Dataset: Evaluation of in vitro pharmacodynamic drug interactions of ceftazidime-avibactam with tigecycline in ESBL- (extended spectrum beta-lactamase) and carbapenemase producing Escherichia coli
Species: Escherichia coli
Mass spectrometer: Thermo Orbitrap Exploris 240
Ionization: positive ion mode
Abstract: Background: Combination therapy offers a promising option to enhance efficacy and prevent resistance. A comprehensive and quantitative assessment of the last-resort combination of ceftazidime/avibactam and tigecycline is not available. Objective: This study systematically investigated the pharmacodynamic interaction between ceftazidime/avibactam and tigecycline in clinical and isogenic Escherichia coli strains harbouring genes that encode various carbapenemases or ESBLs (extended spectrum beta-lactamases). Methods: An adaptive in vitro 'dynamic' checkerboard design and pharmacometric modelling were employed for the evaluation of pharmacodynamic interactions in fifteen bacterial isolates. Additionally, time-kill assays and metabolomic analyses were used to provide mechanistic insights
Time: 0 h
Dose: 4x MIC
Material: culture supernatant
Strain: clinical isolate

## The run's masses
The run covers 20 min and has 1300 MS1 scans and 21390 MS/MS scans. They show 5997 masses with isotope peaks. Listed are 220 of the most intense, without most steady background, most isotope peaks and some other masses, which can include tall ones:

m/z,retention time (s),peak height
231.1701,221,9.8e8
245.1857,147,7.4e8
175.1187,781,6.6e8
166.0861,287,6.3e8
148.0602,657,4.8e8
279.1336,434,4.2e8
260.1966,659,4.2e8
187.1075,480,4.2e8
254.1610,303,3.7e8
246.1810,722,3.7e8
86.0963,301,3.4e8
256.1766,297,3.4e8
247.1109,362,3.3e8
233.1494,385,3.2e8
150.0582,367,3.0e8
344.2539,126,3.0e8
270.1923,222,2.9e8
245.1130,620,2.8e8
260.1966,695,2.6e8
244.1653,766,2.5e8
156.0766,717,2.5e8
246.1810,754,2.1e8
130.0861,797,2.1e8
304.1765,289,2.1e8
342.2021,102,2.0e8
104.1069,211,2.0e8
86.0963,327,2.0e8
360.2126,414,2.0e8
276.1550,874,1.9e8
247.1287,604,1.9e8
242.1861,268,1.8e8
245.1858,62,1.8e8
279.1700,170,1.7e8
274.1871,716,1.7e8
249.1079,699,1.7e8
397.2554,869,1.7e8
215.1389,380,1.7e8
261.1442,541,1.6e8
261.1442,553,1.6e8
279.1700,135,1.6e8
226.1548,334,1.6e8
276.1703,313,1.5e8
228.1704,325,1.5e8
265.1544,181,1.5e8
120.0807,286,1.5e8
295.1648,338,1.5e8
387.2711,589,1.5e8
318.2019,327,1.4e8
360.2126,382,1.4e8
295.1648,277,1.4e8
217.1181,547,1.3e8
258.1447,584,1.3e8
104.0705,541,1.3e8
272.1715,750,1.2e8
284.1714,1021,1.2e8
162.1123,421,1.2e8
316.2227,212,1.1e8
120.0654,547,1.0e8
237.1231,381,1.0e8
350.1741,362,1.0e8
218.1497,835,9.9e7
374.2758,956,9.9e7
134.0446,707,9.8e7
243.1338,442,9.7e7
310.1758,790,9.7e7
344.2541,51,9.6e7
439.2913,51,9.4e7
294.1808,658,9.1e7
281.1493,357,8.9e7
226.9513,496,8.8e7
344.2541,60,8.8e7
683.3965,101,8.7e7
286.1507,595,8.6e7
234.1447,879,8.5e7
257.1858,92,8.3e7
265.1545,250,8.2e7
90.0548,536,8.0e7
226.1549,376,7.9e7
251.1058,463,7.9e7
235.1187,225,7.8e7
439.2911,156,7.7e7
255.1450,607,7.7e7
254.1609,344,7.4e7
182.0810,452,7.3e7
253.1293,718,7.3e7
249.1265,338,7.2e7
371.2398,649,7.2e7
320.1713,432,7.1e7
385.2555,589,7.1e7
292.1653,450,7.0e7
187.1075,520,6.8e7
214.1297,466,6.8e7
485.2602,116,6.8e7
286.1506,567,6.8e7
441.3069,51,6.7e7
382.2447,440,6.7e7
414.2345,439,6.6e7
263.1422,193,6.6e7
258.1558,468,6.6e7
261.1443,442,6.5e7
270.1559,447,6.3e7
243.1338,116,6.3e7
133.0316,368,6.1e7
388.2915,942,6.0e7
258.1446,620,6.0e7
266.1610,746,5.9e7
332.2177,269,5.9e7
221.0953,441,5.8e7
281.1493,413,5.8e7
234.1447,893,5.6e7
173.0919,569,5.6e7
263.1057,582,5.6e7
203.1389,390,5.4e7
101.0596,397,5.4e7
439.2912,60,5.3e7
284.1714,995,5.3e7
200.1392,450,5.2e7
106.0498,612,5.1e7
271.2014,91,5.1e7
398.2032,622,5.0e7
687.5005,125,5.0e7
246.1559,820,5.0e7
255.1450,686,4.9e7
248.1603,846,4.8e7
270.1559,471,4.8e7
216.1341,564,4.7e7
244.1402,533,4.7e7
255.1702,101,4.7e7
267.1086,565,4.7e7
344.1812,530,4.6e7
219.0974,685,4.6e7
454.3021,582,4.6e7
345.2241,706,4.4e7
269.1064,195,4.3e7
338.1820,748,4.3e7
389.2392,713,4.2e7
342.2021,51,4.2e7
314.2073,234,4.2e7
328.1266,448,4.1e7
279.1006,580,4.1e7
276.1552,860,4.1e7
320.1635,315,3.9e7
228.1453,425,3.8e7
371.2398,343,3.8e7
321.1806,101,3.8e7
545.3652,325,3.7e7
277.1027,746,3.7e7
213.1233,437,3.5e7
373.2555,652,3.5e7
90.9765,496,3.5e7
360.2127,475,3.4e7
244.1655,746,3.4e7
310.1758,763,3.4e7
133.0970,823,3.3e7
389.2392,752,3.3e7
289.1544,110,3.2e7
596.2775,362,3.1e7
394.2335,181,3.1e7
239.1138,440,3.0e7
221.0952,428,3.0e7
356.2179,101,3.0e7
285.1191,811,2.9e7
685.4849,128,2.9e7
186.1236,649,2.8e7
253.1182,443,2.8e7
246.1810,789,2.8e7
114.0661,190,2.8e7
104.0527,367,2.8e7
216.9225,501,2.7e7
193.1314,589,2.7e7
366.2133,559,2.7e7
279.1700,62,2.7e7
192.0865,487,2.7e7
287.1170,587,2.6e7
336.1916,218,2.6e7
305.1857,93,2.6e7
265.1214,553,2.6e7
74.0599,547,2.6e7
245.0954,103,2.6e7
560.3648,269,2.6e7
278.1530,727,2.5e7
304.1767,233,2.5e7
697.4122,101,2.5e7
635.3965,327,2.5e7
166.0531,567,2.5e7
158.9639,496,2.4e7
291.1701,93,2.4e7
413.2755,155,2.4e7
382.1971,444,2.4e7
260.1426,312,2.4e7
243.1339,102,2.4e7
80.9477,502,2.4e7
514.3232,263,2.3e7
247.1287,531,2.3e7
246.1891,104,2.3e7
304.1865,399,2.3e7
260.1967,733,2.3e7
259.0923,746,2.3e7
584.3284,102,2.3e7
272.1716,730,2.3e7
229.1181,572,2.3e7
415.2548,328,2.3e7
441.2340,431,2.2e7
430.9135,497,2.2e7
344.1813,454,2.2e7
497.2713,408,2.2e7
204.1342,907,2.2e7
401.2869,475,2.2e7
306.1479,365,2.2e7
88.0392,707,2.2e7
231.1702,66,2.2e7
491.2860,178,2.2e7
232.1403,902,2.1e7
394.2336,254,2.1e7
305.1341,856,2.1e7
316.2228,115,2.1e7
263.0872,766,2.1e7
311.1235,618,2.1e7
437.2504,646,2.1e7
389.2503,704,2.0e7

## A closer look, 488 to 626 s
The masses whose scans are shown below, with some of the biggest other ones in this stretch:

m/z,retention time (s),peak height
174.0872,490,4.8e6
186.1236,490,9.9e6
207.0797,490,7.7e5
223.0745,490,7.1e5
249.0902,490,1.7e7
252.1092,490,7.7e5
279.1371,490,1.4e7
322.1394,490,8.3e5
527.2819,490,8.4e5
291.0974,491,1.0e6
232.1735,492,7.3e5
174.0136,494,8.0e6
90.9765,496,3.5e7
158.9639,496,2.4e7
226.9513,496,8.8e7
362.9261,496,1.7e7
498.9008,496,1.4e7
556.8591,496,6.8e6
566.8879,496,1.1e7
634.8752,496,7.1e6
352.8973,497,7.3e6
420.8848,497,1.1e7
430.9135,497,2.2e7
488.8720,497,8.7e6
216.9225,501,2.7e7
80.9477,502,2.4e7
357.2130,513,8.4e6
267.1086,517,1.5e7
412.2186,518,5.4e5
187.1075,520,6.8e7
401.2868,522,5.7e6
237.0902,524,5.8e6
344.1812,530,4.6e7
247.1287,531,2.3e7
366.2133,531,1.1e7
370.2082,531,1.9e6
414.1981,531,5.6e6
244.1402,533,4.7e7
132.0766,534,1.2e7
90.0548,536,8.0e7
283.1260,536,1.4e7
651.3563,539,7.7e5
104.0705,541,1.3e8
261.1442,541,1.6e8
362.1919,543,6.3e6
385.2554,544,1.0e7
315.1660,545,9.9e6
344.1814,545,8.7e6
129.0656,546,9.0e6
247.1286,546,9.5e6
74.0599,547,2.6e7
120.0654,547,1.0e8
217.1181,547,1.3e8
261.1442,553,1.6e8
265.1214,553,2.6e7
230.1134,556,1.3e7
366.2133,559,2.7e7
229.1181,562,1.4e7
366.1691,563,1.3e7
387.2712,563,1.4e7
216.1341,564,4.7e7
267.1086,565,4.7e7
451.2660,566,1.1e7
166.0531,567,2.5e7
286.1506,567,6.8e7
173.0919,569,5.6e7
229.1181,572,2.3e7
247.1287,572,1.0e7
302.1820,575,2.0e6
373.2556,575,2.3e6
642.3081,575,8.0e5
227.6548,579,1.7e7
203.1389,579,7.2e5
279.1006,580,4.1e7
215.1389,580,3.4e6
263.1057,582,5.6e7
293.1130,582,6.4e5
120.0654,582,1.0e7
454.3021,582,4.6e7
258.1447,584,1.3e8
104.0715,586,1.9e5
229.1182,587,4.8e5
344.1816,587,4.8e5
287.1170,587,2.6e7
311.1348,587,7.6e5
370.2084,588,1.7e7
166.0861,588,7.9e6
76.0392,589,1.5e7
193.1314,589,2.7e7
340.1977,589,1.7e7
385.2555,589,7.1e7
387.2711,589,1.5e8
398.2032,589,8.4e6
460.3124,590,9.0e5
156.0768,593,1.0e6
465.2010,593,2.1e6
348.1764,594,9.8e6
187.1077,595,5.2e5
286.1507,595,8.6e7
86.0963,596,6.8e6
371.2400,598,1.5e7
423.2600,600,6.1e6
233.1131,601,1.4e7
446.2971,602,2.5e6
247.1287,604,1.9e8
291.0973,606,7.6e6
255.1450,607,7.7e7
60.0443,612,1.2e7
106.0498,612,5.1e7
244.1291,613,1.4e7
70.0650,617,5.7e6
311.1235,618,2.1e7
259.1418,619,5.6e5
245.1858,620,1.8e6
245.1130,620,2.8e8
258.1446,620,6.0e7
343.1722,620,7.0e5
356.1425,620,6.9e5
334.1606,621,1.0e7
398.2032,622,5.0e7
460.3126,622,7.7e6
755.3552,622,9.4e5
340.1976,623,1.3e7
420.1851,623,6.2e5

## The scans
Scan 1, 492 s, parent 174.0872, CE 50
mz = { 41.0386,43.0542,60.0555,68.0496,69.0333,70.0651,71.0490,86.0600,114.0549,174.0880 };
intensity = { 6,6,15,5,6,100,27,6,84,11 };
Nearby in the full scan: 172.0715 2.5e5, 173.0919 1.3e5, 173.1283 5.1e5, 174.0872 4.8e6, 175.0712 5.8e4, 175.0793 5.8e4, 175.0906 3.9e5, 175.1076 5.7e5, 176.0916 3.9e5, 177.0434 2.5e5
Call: [M+H]+ of C6H11N3O3; best candidate, uncertain: 2-oxoarginine, N=C(N)NCCCC(=O)C(=O)O. Class: Carboxylic acids and derivatives.
Candidates for C6H11N3O3 [M+H]+, with the chance of each:
  2-oxoarginine, N=C(N)NCCCC(=O)C(=O)O (69%)
  something else (31%)
Peaks:
  41.0386 = C3H5+ (C3H7N3O3 lost)
  43.0542 = C3H7+ (C3H5N3O3 lost)
  68.0496 = C4H6N+ (C2H6N2O3 lost)
  69.0333 = C4H5O+ (C2H7N3O2 lost)
  70.0651 = C4H8N+ (C2H4N2O3 lost)
  71.0490 = C4H7O+ (C2H5N3O2 lost)
  86.0600 = C4H8NO+ (C2H4N2O2 lost)
  114.0549 = C5H8NO2+ (CH4N2O lost)
  174.0880 = precursor

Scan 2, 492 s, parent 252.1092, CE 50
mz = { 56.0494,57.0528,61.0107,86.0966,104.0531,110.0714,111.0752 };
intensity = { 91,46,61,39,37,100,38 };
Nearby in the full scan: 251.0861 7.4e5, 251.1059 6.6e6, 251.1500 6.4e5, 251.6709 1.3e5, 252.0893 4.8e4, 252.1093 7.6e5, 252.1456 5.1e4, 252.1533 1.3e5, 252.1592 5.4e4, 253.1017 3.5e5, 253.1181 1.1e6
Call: Best ion formula, uncertain: C10H14N5O3+. A better scan would help confirm this.

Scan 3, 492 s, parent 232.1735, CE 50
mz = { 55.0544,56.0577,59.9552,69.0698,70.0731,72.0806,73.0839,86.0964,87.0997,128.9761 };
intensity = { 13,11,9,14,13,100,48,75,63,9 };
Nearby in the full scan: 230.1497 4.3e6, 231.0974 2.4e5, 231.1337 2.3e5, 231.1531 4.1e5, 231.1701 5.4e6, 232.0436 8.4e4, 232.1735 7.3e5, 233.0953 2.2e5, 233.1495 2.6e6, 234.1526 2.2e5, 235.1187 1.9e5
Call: Tentatively ValylIsoleucine, CCC(C)C(NC(=O)C(N)C(C)C)C(=O)O or a related isomer (C11H22N2O3, [M+H]+). The selected precursor is its M+1 isotope peak.

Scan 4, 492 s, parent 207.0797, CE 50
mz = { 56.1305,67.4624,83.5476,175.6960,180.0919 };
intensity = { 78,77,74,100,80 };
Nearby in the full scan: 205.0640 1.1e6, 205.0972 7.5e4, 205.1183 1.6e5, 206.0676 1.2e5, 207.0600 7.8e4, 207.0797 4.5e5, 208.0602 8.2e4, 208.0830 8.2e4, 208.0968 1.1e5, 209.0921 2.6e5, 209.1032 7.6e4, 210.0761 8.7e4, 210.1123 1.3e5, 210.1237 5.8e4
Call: Composition C7H15N2O3S+; not identified further. A better scan would help confirm this. Much of the strong signal is not assigned to this ion.

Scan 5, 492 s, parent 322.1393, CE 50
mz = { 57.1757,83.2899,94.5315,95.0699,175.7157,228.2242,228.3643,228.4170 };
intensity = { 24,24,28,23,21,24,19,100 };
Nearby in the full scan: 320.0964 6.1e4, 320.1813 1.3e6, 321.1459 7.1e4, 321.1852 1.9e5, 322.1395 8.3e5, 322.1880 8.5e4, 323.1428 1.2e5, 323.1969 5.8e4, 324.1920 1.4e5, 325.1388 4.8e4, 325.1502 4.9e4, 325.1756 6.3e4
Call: Composition C15H20N3O5+; not identified further. A better scan would help confirm this. Much of the strong signal is not assigned to this ion.

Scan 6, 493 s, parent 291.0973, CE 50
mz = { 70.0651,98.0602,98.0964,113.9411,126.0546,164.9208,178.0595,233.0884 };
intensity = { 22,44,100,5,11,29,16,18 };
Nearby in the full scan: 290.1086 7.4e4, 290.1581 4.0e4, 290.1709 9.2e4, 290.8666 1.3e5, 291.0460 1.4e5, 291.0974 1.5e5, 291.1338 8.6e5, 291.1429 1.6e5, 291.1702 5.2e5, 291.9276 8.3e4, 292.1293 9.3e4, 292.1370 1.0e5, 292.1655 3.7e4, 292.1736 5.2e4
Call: Composition C14H15N2O5+; not identified further. A better scan would help confirm this. The spectrum may be mixed.

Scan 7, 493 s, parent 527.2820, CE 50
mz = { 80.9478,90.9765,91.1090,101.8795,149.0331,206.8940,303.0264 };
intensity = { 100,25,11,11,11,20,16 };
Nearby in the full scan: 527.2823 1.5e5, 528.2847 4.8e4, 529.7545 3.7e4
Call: Best ion formula, uncertain: C23H39N6O8+. A better scan would help confirm this. Much of the strong signal is not assigned to this ion.

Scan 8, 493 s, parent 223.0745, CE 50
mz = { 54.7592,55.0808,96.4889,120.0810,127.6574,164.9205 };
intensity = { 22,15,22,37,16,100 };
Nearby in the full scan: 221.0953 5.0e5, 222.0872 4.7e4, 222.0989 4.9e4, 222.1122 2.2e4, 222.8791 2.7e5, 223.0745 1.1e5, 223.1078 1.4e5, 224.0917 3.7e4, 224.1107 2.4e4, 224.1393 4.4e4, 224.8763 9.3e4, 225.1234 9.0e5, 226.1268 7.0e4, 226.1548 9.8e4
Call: Composition C7H15N2O4S+; not identified further. A better scan would help confirm this. Much of the strong signal is not assigned to this ion. The spectrum may be mixed.

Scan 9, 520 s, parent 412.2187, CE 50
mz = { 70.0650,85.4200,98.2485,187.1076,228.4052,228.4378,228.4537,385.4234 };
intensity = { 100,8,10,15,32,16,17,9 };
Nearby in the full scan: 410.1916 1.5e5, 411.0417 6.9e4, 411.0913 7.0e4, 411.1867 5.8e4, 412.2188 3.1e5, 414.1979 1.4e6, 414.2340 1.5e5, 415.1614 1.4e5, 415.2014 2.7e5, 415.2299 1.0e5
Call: Best ion formula, uncertain: C18H30N5O6+.
Peaks:
  70.0650 = C4H8N+
  187.1076 = C8H15N2O3+

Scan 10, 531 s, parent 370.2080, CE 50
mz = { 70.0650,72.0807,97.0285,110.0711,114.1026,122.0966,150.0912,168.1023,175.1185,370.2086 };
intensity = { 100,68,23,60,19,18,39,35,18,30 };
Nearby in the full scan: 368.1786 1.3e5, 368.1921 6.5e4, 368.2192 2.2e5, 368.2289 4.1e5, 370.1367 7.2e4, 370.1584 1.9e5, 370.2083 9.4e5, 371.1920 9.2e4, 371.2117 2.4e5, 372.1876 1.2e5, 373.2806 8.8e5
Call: Best ion formula, uncertain: C16H28N5O5+.
Peaks:
  70.0650 = C4H8N+
  72.0807 = C4H10N+
  97.0285 = C5H5O2+
  110.0711 = C5H8N3+
  114.1026 = C5H12N3+
  122.0966 = C8H12N+
  150.0912 = C9H12NO+
  168.1023 = C9H14NO2+
  175.1185 = C6H15N4O2+ (C10H13NO3 lost)
  370.2086 = precursor

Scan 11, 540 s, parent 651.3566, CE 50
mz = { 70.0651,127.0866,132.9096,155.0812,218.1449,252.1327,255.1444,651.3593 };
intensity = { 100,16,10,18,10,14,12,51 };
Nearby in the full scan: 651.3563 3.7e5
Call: Small ions: 155.0812 C7H11N2O2+, 127.0866 C6H11N2O+, 70.0651 C4H8N+. Possible markers: 70.0651 (proline immonium).

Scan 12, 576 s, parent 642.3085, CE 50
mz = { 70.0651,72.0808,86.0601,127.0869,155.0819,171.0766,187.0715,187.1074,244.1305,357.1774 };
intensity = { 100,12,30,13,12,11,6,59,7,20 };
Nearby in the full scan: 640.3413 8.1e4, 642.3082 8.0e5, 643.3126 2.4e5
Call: Likely formula C27H43N7O11 ([M+H]+, ion C27H44N7O11+).
Peaks:
  70.0651 = C4H8N+
  72.0808 = C4H10N+
  86.0601 = C4H8NO+
  127.0869 = C6H11N2O+
  155.0819 = C7H11N2O2+
  171.0766 = C7H11N2O3+
  187.0715 = C7H11N2O4+
  187.1074 = C8H15N2O3+
  244.1305 = C11H14N7+
  357.1774 = C15H25N4O6+

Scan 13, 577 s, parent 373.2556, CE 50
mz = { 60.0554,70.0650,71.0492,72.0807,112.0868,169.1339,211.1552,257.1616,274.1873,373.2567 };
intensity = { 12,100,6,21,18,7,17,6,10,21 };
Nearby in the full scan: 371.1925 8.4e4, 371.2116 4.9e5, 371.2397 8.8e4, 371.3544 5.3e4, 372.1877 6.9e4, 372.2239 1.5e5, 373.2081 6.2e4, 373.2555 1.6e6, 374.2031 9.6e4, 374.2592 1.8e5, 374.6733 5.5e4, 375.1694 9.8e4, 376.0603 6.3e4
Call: Likely formula C16H32N6O4 ([M+H]+, ion C16H33N6O4+).
Candidates for C16H32N6O4 [M+H]+, with the chance of each:
  Arg-Val-Val, CC(C)C(NC(=O)C(NC(=O)C(N)CCCN=C(N)N)C(C)C)C(=O)O (50%)
  something else (50%)
Peaks:
  70.0650 = C4H8N+
  71.0492 = C4H7O+
  72.0807 = C4H10N+
  112.0868 = C5H10N3+
  169.1339 = C9H17N2O+
  211.1552 = C10H19N4O+ (C6H14N2O3 lost)
  274.1873 = C11H24N5O3+ (C5H9NO lost)
  373.2567 = precursor

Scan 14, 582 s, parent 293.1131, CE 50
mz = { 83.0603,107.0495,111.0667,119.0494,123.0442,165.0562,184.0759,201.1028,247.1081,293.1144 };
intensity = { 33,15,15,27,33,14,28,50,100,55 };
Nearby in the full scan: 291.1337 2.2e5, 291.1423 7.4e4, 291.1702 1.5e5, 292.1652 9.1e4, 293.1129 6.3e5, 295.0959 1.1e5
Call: Likely formula C14H16N2O5 ([M+H]+, ion C14H17N2O5+). Class: Carboxylic acids and derivatives.
Peaks:
  83.0603 = C4H7N2+
  107.0495 = C7H7O+ (C7H10N2O4 lost)
  119.0494 = C8H7O+ (C6H10N2O4 lost)
  123.0442 = C7H7O2+ (C7H10N2O3 lost)
  184.0759 = C12H10NO+ (C2H7NO4 lost)
  201.1028 = C12H13N2O+ (C2H4O4 lost)
  247.1081 = C13H15N2O3+ (CH2O2 lost)
  293.1144 = precursor

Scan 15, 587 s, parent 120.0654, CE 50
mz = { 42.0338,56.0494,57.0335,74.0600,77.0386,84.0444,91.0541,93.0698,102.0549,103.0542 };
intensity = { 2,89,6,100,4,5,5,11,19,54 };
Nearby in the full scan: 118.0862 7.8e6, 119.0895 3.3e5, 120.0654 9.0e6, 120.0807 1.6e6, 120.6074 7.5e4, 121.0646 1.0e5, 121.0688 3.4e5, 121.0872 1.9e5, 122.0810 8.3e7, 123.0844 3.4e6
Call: Likely formula C4H9NO3 ([M+H]+, ion C4H10NO3+). Class: Carboxylic acids and derivatives.
Candidates for C4H9NO3 [M+H]+, with the chance of each:
  threonine, CC(O)C(N)C(=O)O (16%)
  something else (84%)
Peaks:
  56.0494 = C3H6N+ (CH2O2 + H2O lost)
  57.0335 = C3H5O+ (CH5NO2 lost)
  74.0600 = C3H8NO+ (CH2O2 lost)
  84.0444 = C4H6NO+ (2 H2O lost)
  102.0549 = C4H8NO2+ (H2O lost)

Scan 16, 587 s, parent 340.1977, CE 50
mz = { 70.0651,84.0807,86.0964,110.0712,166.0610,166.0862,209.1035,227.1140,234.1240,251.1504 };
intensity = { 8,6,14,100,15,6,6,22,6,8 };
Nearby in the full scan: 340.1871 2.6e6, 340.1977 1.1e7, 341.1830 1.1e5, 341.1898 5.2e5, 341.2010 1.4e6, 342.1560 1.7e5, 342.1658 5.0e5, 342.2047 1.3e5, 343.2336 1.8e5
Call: Level 3: related to the [M+H]+ ion of Histidinyl-Isoleucine, CCC(C)C(NC(=O)C(N)Cc1c[nH]cn1)C(=O)O, with +C3H5NO (+71.0371 Da). Formula C15H25N5O4, [M+H]+. Likely change: an alanine-size residue added. Treat the relationship as a lead only.
Peaks:
  70.0651 = C4H8N+
  84.0807 = C5H10N+
  86.0964 = C5H12N+
  110.0712 = C5H8N3+
  166.0610 = C7H8N3O2+ (C8H18N2O2 lost)
  209.1035 = C9H13N4O2+ (C6H13NO2 lost)
  227.1140 = C9H15N4O3+ (C6H11NO lost)
  251.1504 = C12H19N4O2+ (C3H7NO2 lost)

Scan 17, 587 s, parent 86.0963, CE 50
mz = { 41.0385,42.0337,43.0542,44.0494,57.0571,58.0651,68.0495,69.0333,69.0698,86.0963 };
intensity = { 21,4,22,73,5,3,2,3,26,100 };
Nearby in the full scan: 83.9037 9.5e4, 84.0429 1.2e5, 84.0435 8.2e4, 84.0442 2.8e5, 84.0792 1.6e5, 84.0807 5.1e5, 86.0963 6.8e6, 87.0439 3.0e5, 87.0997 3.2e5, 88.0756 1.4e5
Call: Composition C5H12N+; not identified further. Possibly formed in the source.
Peaks:
  41.0385 = C3H5+ (C2H7N lost)
  42.0337 = C2H4N+ (C3H8 lost)
  43.0542 = C3H7+ (C2H5N lost)
  44.0494 = C2H6N+ (C3H6 lost)
  69.0698 = C5H9+ (NH3 lost)
  86.0963 = precursor

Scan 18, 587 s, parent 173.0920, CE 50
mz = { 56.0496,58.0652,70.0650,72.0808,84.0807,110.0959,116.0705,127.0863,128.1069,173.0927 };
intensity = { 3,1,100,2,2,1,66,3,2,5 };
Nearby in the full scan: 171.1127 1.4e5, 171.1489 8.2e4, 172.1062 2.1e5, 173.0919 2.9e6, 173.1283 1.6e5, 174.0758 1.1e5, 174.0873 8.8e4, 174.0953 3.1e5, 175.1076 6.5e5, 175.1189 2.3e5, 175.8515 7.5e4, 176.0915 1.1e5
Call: [M+H]+ of C7H12N2O3: Glycyl-L-proline, NCC(=O)N1CCCC1C(=O)O, or an isomer much like it. Class: Carboxylic acids and derivatives.
Peaks:
  70.0650 = C4H8N+ (C3H5NO3 lost)
  116.0705 = C5H10NO2+ (C2H3NO lost)
  173.0927 = precursor

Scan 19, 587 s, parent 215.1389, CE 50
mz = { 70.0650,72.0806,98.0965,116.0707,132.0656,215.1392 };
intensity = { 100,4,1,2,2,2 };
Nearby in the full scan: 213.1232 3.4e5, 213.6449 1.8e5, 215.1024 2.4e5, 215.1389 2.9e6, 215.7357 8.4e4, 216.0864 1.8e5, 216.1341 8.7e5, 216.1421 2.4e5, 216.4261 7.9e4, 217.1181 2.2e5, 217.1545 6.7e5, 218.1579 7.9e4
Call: Composition C10H19N2O3+; not identified further. Class: Carboxylic acids and derivatives.
Peaks:
  70.0650 = C4H8N+ (C6H11NO3 lost)
  72.0806 = C4H10N+ (C6H9NO3 lost)
  215.1392 = precursor

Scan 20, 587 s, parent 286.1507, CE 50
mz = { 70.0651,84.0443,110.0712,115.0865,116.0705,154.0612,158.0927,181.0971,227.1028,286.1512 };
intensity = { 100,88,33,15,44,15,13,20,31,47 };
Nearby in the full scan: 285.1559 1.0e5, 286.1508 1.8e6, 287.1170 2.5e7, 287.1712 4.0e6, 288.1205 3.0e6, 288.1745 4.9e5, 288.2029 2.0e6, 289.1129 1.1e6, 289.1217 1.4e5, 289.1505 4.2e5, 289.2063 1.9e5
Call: Likely formula C11H19N5O4 ([M+H]+, ion C11H20N5O4+). Class: Carboxylic acids and derivatives.
Candidates for C11H19N5O4 [M+H]+, with the chance of each:
  NC(N)=NCCCC(NC(=O)C1CCC(=O)N1)C(=O)O (17%)
  something else (83%)
Peaks:
  70.0651 = C4H8N+
  84.0443 = C4H6NO+
  110.0712 = C5H8N3+ (C6H12N2O4 lost)
  115.0865 = C5H11N2O+ (C6H9N3O3 lost)
  116.0705 = C5H10NO2+ (C6H10N4O2 lost)
  154.0612 = C6H8N3O2+ (C5H12N2O2 lost)
  158.0927 = C6H12N3O2+ (C5H8N2O2 lost)
  181.0971 = C9H13N2O2+ (C2H7N3O2 lost)
  227.1028 = C10H15N2O4+ (CH5N3 lost)
  286.1512 = precursor

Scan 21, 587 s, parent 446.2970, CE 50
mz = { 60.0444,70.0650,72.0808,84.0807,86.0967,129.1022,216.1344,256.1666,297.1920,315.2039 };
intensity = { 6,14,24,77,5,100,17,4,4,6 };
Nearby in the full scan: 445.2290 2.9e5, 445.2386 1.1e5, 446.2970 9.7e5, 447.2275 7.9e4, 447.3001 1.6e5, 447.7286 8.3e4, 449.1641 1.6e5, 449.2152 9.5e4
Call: Likely formula C20H39N5O6 ([M+H]+, ion C20H40N5O6+).
Peaks:
  60.0444 = C2H6NO+
  70.0650 = C4H8N+
  72.0808 = C4H10N+
  84.0807 = C5H10N+
  86.0967 = C5H12N+
  129.1022 = C6H13N2O+
  216.1344 = C9H18N3O3+

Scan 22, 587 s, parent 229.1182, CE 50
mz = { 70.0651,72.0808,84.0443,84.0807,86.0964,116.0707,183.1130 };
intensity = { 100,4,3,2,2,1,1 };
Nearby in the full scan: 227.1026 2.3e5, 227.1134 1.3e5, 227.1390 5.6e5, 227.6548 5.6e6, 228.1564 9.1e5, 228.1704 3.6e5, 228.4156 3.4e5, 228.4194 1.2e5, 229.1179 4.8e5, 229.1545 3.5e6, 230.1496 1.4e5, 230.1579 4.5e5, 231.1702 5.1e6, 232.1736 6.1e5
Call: Likely formula C10H16N2O4 ([M+H]+, ion C10H17N2O4+). Class: Carboxylic acids and derivatives.
Peaks:
  70.0651 = C4H8N+ (C6H9NO4 lost)
  72.0808 = C4H10N+ (C6H7NO4 lost)

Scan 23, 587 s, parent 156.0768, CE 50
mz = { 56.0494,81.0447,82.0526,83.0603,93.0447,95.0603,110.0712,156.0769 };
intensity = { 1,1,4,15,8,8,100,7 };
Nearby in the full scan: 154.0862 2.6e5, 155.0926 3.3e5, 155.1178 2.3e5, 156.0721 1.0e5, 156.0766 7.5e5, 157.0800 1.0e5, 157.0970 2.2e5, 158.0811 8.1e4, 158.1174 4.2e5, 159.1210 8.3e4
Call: Level 2: histidine | C6H9N3O2 | [M+H]+ | NC(Cc1cnc[nH]1)C(=O)O. (Carboxylic acids and derivatives).
Peaks:
  56.0494 = C3H6N+ (C3H4N2O2 lost)
  81.0447 = C4H5N2+ from *Cc1cnc[nH]1
  83.0603 = C4H7N2+ from *Cc1cnc[nH]1
  93.0447 = C5H5N2+ (CH5NO2 lost)
  95.0603 = C5H7N2+ (CH3NO2 lost)
  110.0712 = C5H8N3+ histidine immonium
  156.0769 = precursor

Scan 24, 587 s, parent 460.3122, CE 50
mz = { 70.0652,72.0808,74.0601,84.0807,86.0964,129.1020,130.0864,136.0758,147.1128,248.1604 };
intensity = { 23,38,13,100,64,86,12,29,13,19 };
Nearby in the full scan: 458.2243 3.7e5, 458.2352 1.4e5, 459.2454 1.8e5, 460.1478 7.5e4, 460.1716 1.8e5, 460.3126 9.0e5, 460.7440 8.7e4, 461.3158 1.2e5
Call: Likely formula C21H41N5O6 ([M+H]+, ion C21H42N5O6+). Class: Polypeptides.
Candidates for C21H41N5O6 [M+H]+, with the chance of each:
  CCC(C)C(NC(=O)C(N)C(C)C)C(=O)NC(C(=O)NC(CCCCN)C(=O)O)C(C)O (in silico) (14%)
  something else (86%)
Peaks:
  70.0652 = C4H8N+
  72.0808 = C4H10N+
  74.0601 = C3H8NO+
  84.0807 = C5H10N+
  86.0964 = C5H12N+
  129.1020 = C6H13N2O+
  130.0864 = C6H12NO2+
  136.0758 = C8H10NO+
  147.1128 = C6H15N2O2+
  248.1604 = C10H22N3O4+

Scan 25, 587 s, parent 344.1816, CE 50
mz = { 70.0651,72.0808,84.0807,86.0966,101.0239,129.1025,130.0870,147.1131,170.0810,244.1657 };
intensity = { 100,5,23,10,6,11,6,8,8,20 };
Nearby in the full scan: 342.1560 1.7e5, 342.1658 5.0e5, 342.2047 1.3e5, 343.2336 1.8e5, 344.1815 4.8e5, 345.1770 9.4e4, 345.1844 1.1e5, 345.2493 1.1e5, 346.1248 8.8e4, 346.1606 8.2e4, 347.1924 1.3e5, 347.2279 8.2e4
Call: Likely formula C15H25N3O6 ([M+H]+, ion C15H26N3O6+).
Candidates for C15H25N3O6 [M+H]+, with the chance of each:
  NCCCCC(NC(=O)C1CCCN1C(=O)CCC(=O)O)C(=O)O (in silico) (13%)
  something else (87%)
Peaks:
  70.0651 = C4H8N+
  72.0808 = C4H10N+
  84.0807 = C5H10N+
  86.0966 = C5H12N+
  101.0239 = C4H5O3+
  129.1025 = C6H13N2O+
  130.0870 = C6H12NO2+
  147.1131 = C6H15N2O2+ (C9H11NO4 lost)
  170.0810 = C8H12NO3+ (C7H14N2O3 lost)
  244.1657 = C11H22N3O3+ (C4H4O3 lost)

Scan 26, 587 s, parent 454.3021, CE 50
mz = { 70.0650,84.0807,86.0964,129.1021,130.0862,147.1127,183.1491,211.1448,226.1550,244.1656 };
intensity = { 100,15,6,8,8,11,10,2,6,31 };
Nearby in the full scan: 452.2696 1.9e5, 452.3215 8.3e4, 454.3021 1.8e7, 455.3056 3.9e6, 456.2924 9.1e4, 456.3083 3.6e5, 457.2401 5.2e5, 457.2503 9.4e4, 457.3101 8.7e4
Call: Composition C22H40N5O5+; not identified further.
Peaks:
  70.0650 = C4H8N+
  84.0807 = C5H10N+
  86.0964 = C5H12N+
  129.1021 = C6H13N2O+
  130.0862 = C6H12NO2+
  147.1127 = C6H15N2O2+
  183.1491 = C10H19N2O+
  226.1550 = C11H20N3O2+
  244.1656 = C11H22N3O3+

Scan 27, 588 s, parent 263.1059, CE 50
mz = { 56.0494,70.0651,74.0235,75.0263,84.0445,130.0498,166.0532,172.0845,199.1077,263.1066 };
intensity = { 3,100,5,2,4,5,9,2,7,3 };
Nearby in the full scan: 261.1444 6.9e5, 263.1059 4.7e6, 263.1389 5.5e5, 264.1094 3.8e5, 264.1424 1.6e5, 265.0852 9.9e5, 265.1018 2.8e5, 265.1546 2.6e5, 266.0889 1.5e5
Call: Likely formula C10H18N2O4S ([M+H]+, ion C10H19N2O4S+). Class: Carboxylic acids and derivatives.
Candidates for C10H18N2O4S [M+H]+, with the chance of each:
  CS(=O)CCC(NC(=O)C1CCCN1)C(=O)O (in silico) (21%)
  something else (79%)
Peaks:
  70.0651 = C4H8N+ (C6H11NO4S lost)
  74.0235 = C2H4NO2+ (C8H15NO2S lost)
  84.0445 = C4H6NO+ (C6H13NO3S lost)
  130.0498 = C5H8NO3+ (C5H11NOS lost)
  166.0532 = C5H12NO3S+ (C5H7NO lost)
  199.1077 = C9H15N2O3+ (CH4OS lost)
  263.1066 = precursor

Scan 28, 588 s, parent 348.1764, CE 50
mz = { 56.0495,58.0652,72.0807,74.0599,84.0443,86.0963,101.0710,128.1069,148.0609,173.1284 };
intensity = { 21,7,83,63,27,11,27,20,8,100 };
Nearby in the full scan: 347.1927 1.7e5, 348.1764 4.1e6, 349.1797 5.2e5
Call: Likely formula C14H25N3O7 ([M+H]+, ion C14H26N3O7+).
Candidates for C14H25N3O7 [M+H]+, with the chance of each:
  Thr-Val-Glu, CC(C)C(NC(=O)C(N)C(C)O)C(=O)NC(CCC(=O)O)C(=O)O (43%)
  something else (57%)
Peaks:
  56.0495 = C3H6N+
  58.0652 = C3H8N+
  72.0807 = C4H10N+
  74.0599 = C3H8NO+
  84.0443 = C4H6NO+
  86.0963 = C5H12N+
  101.0710 = C4H9N2O+
  128.1069 = C7H14NO+
  148.0609 = C5H10NO4+
  173.1284 = C8H17N2O2+ (C6H9NO5 lost)

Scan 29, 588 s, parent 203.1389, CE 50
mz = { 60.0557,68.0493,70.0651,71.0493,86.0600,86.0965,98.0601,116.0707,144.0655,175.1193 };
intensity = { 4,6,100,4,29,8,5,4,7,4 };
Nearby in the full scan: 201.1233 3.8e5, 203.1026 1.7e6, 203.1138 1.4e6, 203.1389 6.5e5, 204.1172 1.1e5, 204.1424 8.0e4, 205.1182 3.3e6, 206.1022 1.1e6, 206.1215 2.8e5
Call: Composition C9H19N2O3+; not identified further. Class: Carboxylic acids and derivatives.
Candidates, with the chance of each:
  C[N+](C)(C)CCCC(=O)NCC(=O)O as [M]+ (in silico) (11%)
  5-amino-2-(2-methylpropanoylamino)pentanoic acid, CC(C)C(=O)NC(CCCN)C(=O)O as [M+H]+ (3%)
  something else (86%)
Peaks:
  68.0493 = C4H6N+ (C5H13NO3 lost)
  70.0651 = C4H8N+ (C5H11NO3 lost)
  71.0493 = C4H7O+ (C5H12N2O2 lost)
  86.0600 = C4H8NO+ (C5H11NO2 lost)
  86.0965 = C5H12N+ (C4H7NO3 lost)
  98.0601 = C5H8NO+ (C4H11NO2 lost)
  116.0707 = C5H10NO2+ (C4H9NO lost)
  144.0655 = C6H10NO3+ (C3H9N lost)

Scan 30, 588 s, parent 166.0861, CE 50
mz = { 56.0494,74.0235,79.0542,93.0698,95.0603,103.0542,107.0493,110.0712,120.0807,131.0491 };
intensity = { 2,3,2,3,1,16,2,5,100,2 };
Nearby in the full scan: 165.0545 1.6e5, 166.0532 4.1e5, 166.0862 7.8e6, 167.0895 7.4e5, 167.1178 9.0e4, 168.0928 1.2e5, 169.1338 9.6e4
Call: Level 2: Phenylalanine | C9H11NO2 | [M+H]+ | NC(Cc1ccccc1)C(=O)O. Class: Organic acids and derivatives / Carboxylic acids and derivatives.
Peaks:
  79.0542 = C6H7+ (C3H5NO2 lost)
  93.0698 = C7H9+ (C2H3NO2 lost)
  103.0542 = C8H7+ (CH5NO2 lost)
  107.0493 = C7H7O+ (C2H5NO lost)
  120.0807 = C8H10N+ (CH2O2 lost)
  131.0491 = C9H7O+ (H2O + NH3 lost)

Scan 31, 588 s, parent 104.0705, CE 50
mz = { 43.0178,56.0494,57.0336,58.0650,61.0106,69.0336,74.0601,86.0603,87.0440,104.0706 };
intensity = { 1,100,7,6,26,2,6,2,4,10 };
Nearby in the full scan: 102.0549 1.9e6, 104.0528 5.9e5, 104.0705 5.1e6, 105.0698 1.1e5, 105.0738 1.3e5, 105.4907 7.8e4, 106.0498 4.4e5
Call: Composition C4H10NO2+; not identified further.
Peaks:
  56.0494 = C3H6N+ (CH4O2 lost)
  57.0336 = C3H5O+ (CH5NO lost)
  58.0650 = C3H8N+ (CH2O2 lost)
  74.0601 = C3H8NO+ (CH2O lost)
  87.0440 = C4H7O2+ (NH3 lost)
  104.0706 = precursor

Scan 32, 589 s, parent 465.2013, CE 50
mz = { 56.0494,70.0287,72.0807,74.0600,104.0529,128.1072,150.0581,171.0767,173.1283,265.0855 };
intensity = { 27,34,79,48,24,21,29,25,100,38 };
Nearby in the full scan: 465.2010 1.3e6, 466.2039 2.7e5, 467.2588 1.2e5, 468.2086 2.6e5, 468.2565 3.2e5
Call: Likely formula C18H32N4O8S ([M+H]+, ion C18H33N4O8S+). Class: Carboxylic acids and derivatives.
Candidates for C18H32N4O8S [M+H]+, with the chance of each:
  CSCCC(NC(=O)C(CC(=O)O)NC(=O)C(NC(=O)C(N)C(C)O)C(C)C)C(=O)O (in silico) (6%)
  CSCCC(NC(=O)CC(NC(=O)C(NC(=O)C(N)C(C)O)C(C)C)C(=O)O)C(=O)O (in silico) (5%)
  something else (89%)
Peaks:
  56.0494 = C3H6N+
  70.0287 = C3H4NO+
  72.0807 = C4H10N+
  74.0600 = C3H8NO+
  104.0529 = C4H10NS+
  128.1072 = C7H14NO+
  150.0581 = C5H12NO2S+
  171.0767 = C7H11N2O3+
  173.1283 = C8H17N2O2+
  265.0855 = C9H17N2O5S+

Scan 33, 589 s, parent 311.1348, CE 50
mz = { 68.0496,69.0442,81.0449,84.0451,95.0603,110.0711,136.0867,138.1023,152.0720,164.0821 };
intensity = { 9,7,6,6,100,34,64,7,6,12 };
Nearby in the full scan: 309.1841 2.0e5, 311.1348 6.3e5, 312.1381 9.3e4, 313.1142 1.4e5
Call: Best ion formula, uncertain: C13H19N4O5+.
Peaks:
  68.0496 = C4H6N+
  69.0442 = C3H5N2+
  81.0449 = C4H5N2+
  84.0451 = C4H6NO+
  95.0603 = C5H7N2+
  110.0711 = C5H8N3+
  136.0867 = C7H10N3+ (C6H9NO5 lost)
  138.1023 = C7H12N3+ (C6H7NO5 lost)
  164.0821 = C8H10N3O+ (C5H9NO4 lost)

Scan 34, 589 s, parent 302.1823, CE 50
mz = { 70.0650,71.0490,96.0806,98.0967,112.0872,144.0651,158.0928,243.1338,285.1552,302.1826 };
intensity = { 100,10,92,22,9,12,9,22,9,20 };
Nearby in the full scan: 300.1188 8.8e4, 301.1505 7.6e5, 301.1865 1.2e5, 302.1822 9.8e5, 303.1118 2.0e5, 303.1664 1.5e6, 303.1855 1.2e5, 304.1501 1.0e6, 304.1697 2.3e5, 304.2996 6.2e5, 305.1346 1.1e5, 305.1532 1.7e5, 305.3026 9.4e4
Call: Likely formula C12H23N5O4 ([M+H]+, ion C12H24N5O4+).
Peaks:
  70.0650 = C4H8N+
  71.0490 = C4H7O+
  96.0806 = C6H10N+
  98.0967 = C6H12N+
  112.0872 = C5H10N3+ (C7H14N2O4 lost)
  144.0651 = C6H10NO3+ (C6H14N4O lost)
  158.0928 = C6H12N3O2+ (C6H12N2O2 lost)
  243.1338 = C11H19N2O4+ (CH5N3 lost)
  285.1552 = C12H21N4O4+ (NH3 lost)
  302.1826 = precursor

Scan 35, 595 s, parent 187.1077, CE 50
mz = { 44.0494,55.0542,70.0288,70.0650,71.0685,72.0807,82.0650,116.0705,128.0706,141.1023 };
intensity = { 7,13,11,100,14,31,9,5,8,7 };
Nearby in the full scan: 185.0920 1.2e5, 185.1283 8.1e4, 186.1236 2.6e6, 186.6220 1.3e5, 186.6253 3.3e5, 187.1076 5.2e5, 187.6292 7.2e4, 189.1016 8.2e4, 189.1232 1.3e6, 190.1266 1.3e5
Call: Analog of Pro-ile (CCC(C)C(NC(=O)C1CCCN1)C(=O)O); mass difference -42.0470, -C3H6. Likely C8H14N2O3, observed as [M+H]+. The scaffold is a hypothesis.
Peaks:
  44.0494 = C2H6N+ (C6H9NO3 lost)
  55.0542 = C4H7+ (C4H8N2O3 lost)
  70.0650 = C4H8N+ (C4H7NO3 lost)
  72.0807 = C4H10N+ (C4H5NO3 lost)
  116.0705 = C5H10NO2+ (C3H5NO lost)
  141.1023 = C7H13N2O+ (CH2O2 lost)

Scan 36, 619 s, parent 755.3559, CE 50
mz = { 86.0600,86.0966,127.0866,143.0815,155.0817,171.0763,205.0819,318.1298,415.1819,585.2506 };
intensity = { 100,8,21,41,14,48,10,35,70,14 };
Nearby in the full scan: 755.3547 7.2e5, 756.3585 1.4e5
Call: Small ions: 171.0763 C7H11N2O3+, 155.0817 C7H11N2O2+, 143.0815 C6H11N2O2+, 127.0866 C6H11N2O+, 86.0966 C5H12N+, 86.0600 C4H8NO+.

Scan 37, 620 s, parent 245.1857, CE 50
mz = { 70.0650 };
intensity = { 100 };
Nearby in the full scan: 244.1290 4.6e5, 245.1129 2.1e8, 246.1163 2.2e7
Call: Likely formula C12H24N2O3 ([M+H]+, ion C12H25N2O3+). Class: Carboxylic acids and derivatives. A better scan would help confirm this. The spectrum may be mixed.
Peaks:
  70.0650 = C4H8N+ (C8H17NO3 lost)

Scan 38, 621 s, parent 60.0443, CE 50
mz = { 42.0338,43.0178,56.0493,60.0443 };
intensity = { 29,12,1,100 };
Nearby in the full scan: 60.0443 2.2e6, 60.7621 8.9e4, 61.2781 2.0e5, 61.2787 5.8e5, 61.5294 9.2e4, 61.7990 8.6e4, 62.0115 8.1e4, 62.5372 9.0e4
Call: Composition C2H6NO+; not identified further. Possibly formed in the source.
Peaks:
  42.0338 = C2H4N+ (H2O lost)
  43.0178 = C2H3O+ (NH3 lost)
  60.0443 = precursor

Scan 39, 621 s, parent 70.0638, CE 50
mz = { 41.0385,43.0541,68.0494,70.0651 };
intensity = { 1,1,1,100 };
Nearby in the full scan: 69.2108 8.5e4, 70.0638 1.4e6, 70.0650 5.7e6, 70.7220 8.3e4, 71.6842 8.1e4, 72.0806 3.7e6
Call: Best ion formula, uncertain: C4H8N+.
Peaks:
  41.0385 = C3H5+ (CH3N lost)
  43.0541 = C3H7+ (HCN lost)
  70.0651 = precursor

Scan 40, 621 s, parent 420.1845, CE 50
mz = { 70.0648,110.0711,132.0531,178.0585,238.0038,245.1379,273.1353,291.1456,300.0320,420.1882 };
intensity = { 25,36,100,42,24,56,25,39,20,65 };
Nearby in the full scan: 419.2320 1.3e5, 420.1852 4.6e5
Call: Small ions: 110.0711 C5H8N3+, 70.0648 C4H8N+. Possible markers: 110.0711 (histidine immonium), 70.0648 (proline immonium).

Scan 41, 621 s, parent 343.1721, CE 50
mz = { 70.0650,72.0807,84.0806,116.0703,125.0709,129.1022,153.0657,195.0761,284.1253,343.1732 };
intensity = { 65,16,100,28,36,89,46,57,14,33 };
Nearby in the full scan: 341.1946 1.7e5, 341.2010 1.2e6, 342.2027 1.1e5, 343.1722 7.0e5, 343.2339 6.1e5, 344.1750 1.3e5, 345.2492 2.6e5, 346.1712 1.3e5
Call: Best ion formula, uncertain: C13H23N6O5+. This spectrum alone may not be enough to confirm it.
Peaks:
  70.0650 = C4H8N+
  72.0807 = C4H10N+
  84.0806 = C5H10N+
  116.0703 = C5H10NO2+
  125.0709 = C6H9N2O+
  129.1022 = C6H13N2O+
  153.0657 = C7H9N2O2+ (C6H14N4O3 lost)
  195.0761 = C9H11N2O3+ (C4H12N4O2 lost)
  343.1732 = precursor

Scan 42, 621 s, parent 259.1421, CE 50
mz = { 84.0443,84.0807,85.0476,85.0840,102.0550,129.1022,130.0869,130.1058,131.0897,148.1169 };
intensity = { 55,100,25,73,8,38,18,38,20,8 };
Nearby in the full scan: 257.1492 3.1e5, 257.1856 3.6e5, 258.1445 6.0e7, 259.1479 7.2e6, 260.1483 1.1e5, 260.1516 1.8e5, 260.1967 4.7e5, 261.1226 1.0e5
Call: Small ions: 129.1022 C6H13N2O+, 102.0550 C4H8NO2+, 84.0807 C5H10N+, 84.0443 C4H6NO+. Possible markers: 84.0807 (lysine or pipecolate immonium), 84.0443 (glutamate or glutamine fragment). The spectrum may be mixed.

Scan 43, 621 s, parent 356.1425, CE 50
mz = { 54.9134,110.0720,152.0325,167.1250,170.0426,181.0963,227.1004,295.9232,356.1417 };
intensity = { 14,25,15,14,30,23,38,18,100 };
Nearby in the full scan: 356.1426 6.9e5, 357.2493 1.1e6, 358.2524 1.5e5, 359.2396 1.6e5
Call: Likely formula C13H23N3O7 ([M+Na]+, ion C13H23N3NaO7+). A better scan would help confirm this.
Peaks:
  110.0720 = C5H8N3+
  152.0325 = C5H7NNaO3+
  170.0426 = C5H9NNaO4+ (C8H14N2O3 lost)
  181.0963 = C9H13N2O2+ (C4H10NNaO5 lost)
  227.1004 = C8H16N2NaO4+ (C5H7NO3 lost)
  356.1417 = precursor

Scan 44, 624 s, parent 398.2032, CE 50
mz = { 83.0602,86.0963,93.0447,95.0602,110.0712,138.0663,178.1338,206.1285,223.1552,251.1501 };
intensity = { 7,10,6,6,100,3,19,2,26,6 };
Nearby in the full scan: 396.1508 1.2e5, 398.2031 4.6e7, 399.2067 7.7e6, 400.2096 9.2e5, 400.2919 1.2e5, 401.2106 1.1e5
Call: Tentatively CCC(C)C(NC(=O)C(N)Cc1cnc[nH]1)C(=O)NC(CCC(=O)O)C(=O)O or a related isomer (C17H27N5O6, [M+H]+). Class: Polypeptides.
Candidates for C17H27N5O6 [M+H]+, with the chance of each:
  CCC(C)C(NC(=O)C(N)Cc1cnc[nH]1)C(=O)NC(CCC(=O)O)C(=O)O (40%)
  CC(C)CC(NC(=O)C(N)Cc1cnc[nH]1)C(=O)NC(CCC(=O)O)C(=O)O (8%)
  something else (52%)
Peaks:
  83.0602 = C4H7N2+
  86.0963 = C5H12N+
  93.0447 = C5H5N2+
  95.0602 = C5H7N2+
  110.0712 = C5H8N3+
  178.1338 = C10H16N3+
  223.1552 = C11H19N4O+ (C6H9NO5 lost)
  251.1501 = C12H19N4O2+ (C5H9NO4 lost)

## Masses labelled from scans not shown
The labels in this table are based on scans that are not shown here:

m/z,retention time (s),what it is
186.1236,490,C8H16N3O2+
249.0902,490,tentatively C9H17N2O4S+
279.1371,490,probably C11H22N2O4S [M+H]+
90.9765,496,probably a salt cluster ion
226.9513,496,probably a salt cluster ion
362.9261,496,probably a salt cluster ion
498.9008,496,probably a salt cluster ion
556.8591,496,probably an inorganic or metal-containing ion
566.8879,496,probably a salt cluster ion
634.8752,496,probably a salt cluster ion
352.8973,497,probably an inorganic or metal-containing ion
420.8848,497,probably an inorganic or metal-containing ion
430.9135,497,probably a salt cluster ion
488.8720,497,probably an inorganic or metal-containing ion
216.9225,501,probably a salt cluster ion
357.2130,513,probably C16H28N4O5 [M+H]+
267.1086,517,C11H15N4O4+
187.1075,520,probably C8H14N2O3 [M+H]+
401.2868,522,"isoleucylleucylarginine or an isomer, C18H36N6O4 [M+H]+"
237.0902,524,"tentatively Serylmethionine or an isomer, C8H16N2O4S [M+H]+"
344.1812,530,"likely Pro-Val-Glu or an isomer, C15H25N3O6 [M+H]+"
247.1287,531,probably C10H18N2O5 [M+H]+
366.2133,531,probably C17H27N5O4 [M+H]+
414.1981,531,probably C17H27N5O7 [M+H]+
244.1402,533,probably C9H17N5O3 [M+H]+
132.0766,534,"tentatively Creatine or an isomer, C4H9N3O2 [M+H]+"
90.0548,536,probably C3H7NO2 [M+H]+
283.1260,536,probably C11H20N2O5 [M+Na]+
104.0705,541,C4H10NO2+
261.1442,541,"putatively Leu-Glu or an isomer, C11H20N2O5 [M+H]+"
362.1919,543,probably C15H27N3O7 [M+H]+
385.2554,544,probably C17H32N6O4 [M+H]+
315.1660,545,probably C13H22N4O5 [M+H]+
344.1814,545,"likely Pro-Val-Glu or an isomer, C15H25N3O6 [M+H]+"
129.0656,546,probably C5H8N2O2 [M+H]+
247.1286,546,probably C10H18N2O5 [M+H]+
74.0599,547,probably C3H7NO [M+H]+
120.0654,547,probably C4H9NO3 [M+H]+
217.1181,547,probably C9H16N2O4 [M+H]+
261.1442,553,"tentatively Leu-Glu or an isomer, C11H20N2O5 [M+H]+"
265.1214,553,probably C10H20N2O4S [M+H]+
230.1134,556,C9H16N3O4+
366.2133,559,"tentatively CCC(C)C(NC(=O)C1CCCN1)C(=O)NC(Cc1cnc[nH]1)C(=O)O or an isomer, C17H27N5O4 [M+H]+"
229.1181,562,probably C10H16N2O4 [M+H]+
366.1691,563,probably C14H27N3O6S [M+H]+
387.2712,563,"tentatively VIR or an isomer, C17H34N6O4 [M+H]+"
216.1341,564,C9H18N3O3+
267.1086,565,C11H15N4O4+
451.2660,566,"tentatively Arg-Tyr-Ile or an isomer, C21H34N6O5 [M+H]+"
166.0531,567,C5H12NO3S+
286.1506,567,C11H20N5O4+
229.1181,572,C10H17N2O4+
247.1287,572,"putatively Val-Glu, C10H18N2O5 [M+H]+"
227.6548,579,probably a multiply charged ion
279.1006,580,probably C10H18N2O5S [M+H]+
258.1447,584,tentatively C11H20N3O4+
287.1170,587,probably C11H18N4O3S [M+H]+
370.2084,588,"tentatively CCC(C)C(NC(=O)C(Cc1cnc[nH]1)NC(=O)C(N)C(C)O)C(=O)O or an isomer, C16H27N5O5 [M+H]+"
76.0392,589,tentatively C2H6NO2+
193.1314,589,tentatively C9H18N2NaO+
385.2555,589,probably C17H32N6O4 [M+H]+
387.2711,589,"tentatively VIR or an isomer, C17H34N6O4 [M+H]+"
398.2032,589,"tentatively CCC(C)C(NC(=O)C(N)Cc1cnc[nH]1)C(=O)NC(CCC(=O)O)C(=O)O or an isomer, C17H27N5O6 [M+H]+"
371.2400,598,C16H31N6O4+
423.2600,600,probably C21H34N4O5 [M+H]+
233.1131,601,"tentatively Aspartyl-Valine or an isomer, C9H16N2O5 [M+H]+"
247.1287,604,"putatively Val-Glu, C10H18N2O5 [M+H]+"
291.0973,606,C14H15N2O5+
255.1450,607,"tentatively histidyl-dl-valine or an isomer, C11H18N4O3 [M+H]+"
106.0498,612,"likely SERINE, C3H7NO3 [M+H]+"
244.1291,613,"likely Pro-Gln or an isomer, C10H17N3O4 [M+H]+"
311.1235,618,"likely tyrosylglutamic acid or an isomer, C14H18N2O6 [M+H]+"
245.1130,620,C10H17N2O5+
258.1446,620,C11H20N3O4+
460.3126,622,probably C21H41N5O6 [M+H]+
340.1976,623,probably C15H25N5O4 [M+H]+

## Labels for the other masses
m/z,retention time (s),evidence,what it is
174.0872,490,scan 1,"tentatively 2-oxoarginine, C6H11N3O3 [M+H]+"
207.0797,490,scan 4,probably C7H15N2O3S+ (the spectrum may be mixed)
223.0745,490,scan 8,probably C7H15N2O4S+ (the spectrum may be mixed)
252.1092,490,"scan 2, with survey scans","probably an isotope peak of 251.1059, and not the ion that its scan alone suggests"
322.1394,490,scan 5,probably C15H20N3O5+ (the spectrum may be mixed)
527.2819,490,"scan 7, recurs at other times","tentatively C23H39N6O8+ (the spectrum may be mixed) (perhaps background, or a peak's tail)"
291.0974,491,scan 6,probably C14H15N2O5+ (the spectrum may be mixed)
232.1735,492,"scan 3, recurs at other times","perhaps an isotope peak of C11H23N2O3+ (perhaps background, or a peak's tail)"
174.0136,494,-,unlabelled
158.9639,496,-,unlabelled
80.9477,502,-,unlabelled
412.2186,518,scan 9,tentatively C18H30N5O6+
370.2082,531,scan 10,tentatively C16H28N5O5+
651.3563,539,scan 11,unlabelled
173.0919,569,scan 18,"Glycyl-L-proline or an isomer, C7H12N2O3 [M+H]+"
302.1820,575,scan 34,probably C12H23N5O4 [M+H]+
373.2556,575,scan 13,probably C16H32N6O4 [M+H]+
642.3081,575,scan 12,probably C27H43N7O11 [M+H]+
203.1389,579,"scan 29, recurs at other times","C9H19N2O3+ (perhaps background, or a peak's tail)"
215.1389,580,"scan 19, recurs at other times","C10H19N2O3+ (perhaps background, or a peak's tail)"
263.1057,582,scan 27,probably C10H18N2O4S [M+H]+
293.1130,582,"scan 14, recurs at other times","probably C14H16N2O5 [M+H]+ (perhaps background, or a peak's tail)"
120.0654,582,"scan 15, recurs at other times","probably C4H9NO3 [M+H]+ (perhaps background, or a peak's tail)"
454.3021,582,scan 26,C22H40N5O5+
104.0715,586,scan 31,C4H10NO2+
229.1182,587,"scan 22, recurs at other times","probably C10H16N2O4 [M+H]+ (perhaps background, or a peak's tail)"
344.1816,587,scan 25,probably C15H25N3O6 [M+H]+
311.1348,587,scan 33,tentatively C13H19N4O5+
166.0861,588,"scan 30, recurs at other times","putatively Phenylalanine, C9H11NO2 [M+H]+ (perhaps background, or a peak's tail)"
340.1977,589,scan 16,probably C15H25N5O4 [M+H]+
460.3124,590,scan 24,probably C21H41N5O6 [M+H]+
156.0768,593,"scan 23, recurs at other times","putatively histidine, C6H9N3O2 [M+H]+ (perhaps background, or a peak's tail)"
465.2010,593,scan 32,probably C18H32N4O8S [M+H]+
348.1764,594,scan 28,probably C14H25N3O7 [M+H]+
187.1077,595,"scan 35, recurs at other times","probably C8H14N2O3 [M+H]+ (perhaps background, or a peak's tail)"
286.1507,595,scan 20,probably C11H19N5O4 [M+H]+
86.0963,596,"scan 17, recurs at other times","C5H12N+ (perhaps background, or a peak's tail)"
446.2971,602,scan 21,probably C20H39N5O6 [M+H]+
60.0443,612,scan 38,C2H6NO+
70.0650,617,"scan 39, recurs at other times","tentatively C4H8N+ (perhaps background, or a peak's tail)"
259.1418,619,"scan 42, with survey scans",probably an isotope peak of 258.1446
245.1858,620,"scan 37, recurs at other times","probably C12H24N2O3 [M+H]+ (the spectrum may be mixed) (perhaps background, or a peak's tail)"
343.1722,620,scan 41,tentatively C13H23N6O5+
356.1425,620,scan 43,probably C13H23N3O7 [M+Na]+
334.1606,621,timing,probably [M+H]+ of the molecule that gives 356.1425 (C13H23N3O7)
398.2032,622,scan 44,"tentatively CCC(C)C(NC(=O)C(N)Cc1cnc[nH]1)C(=O)NC(CCC(=O)O)C(=O)O or an isomer, C17H27N5O6 [M+H]+"
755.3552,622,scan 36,unlabelled
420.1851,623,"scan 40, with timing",probably [M+Na]+ of the molecule that gives 398.2032 (C17H27N5O6)

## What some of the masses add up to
- At 620 s, 2 masses probably come from one molecule, C13H23N3O7: 356.1425 [M+Na]+ and 334.1606 [M+H]+.
- At 622 s, 2 masses probably come from one molecule, tentatively CCC(C)C(NC(=O)C(N)Cc1cnc[nH]1)C(=O)NC(CCC(=O)O)C(=O)O or an isomer (C17H27N5O6): 398.2032 [M+H]+ and 420.1851 [M+Na]+.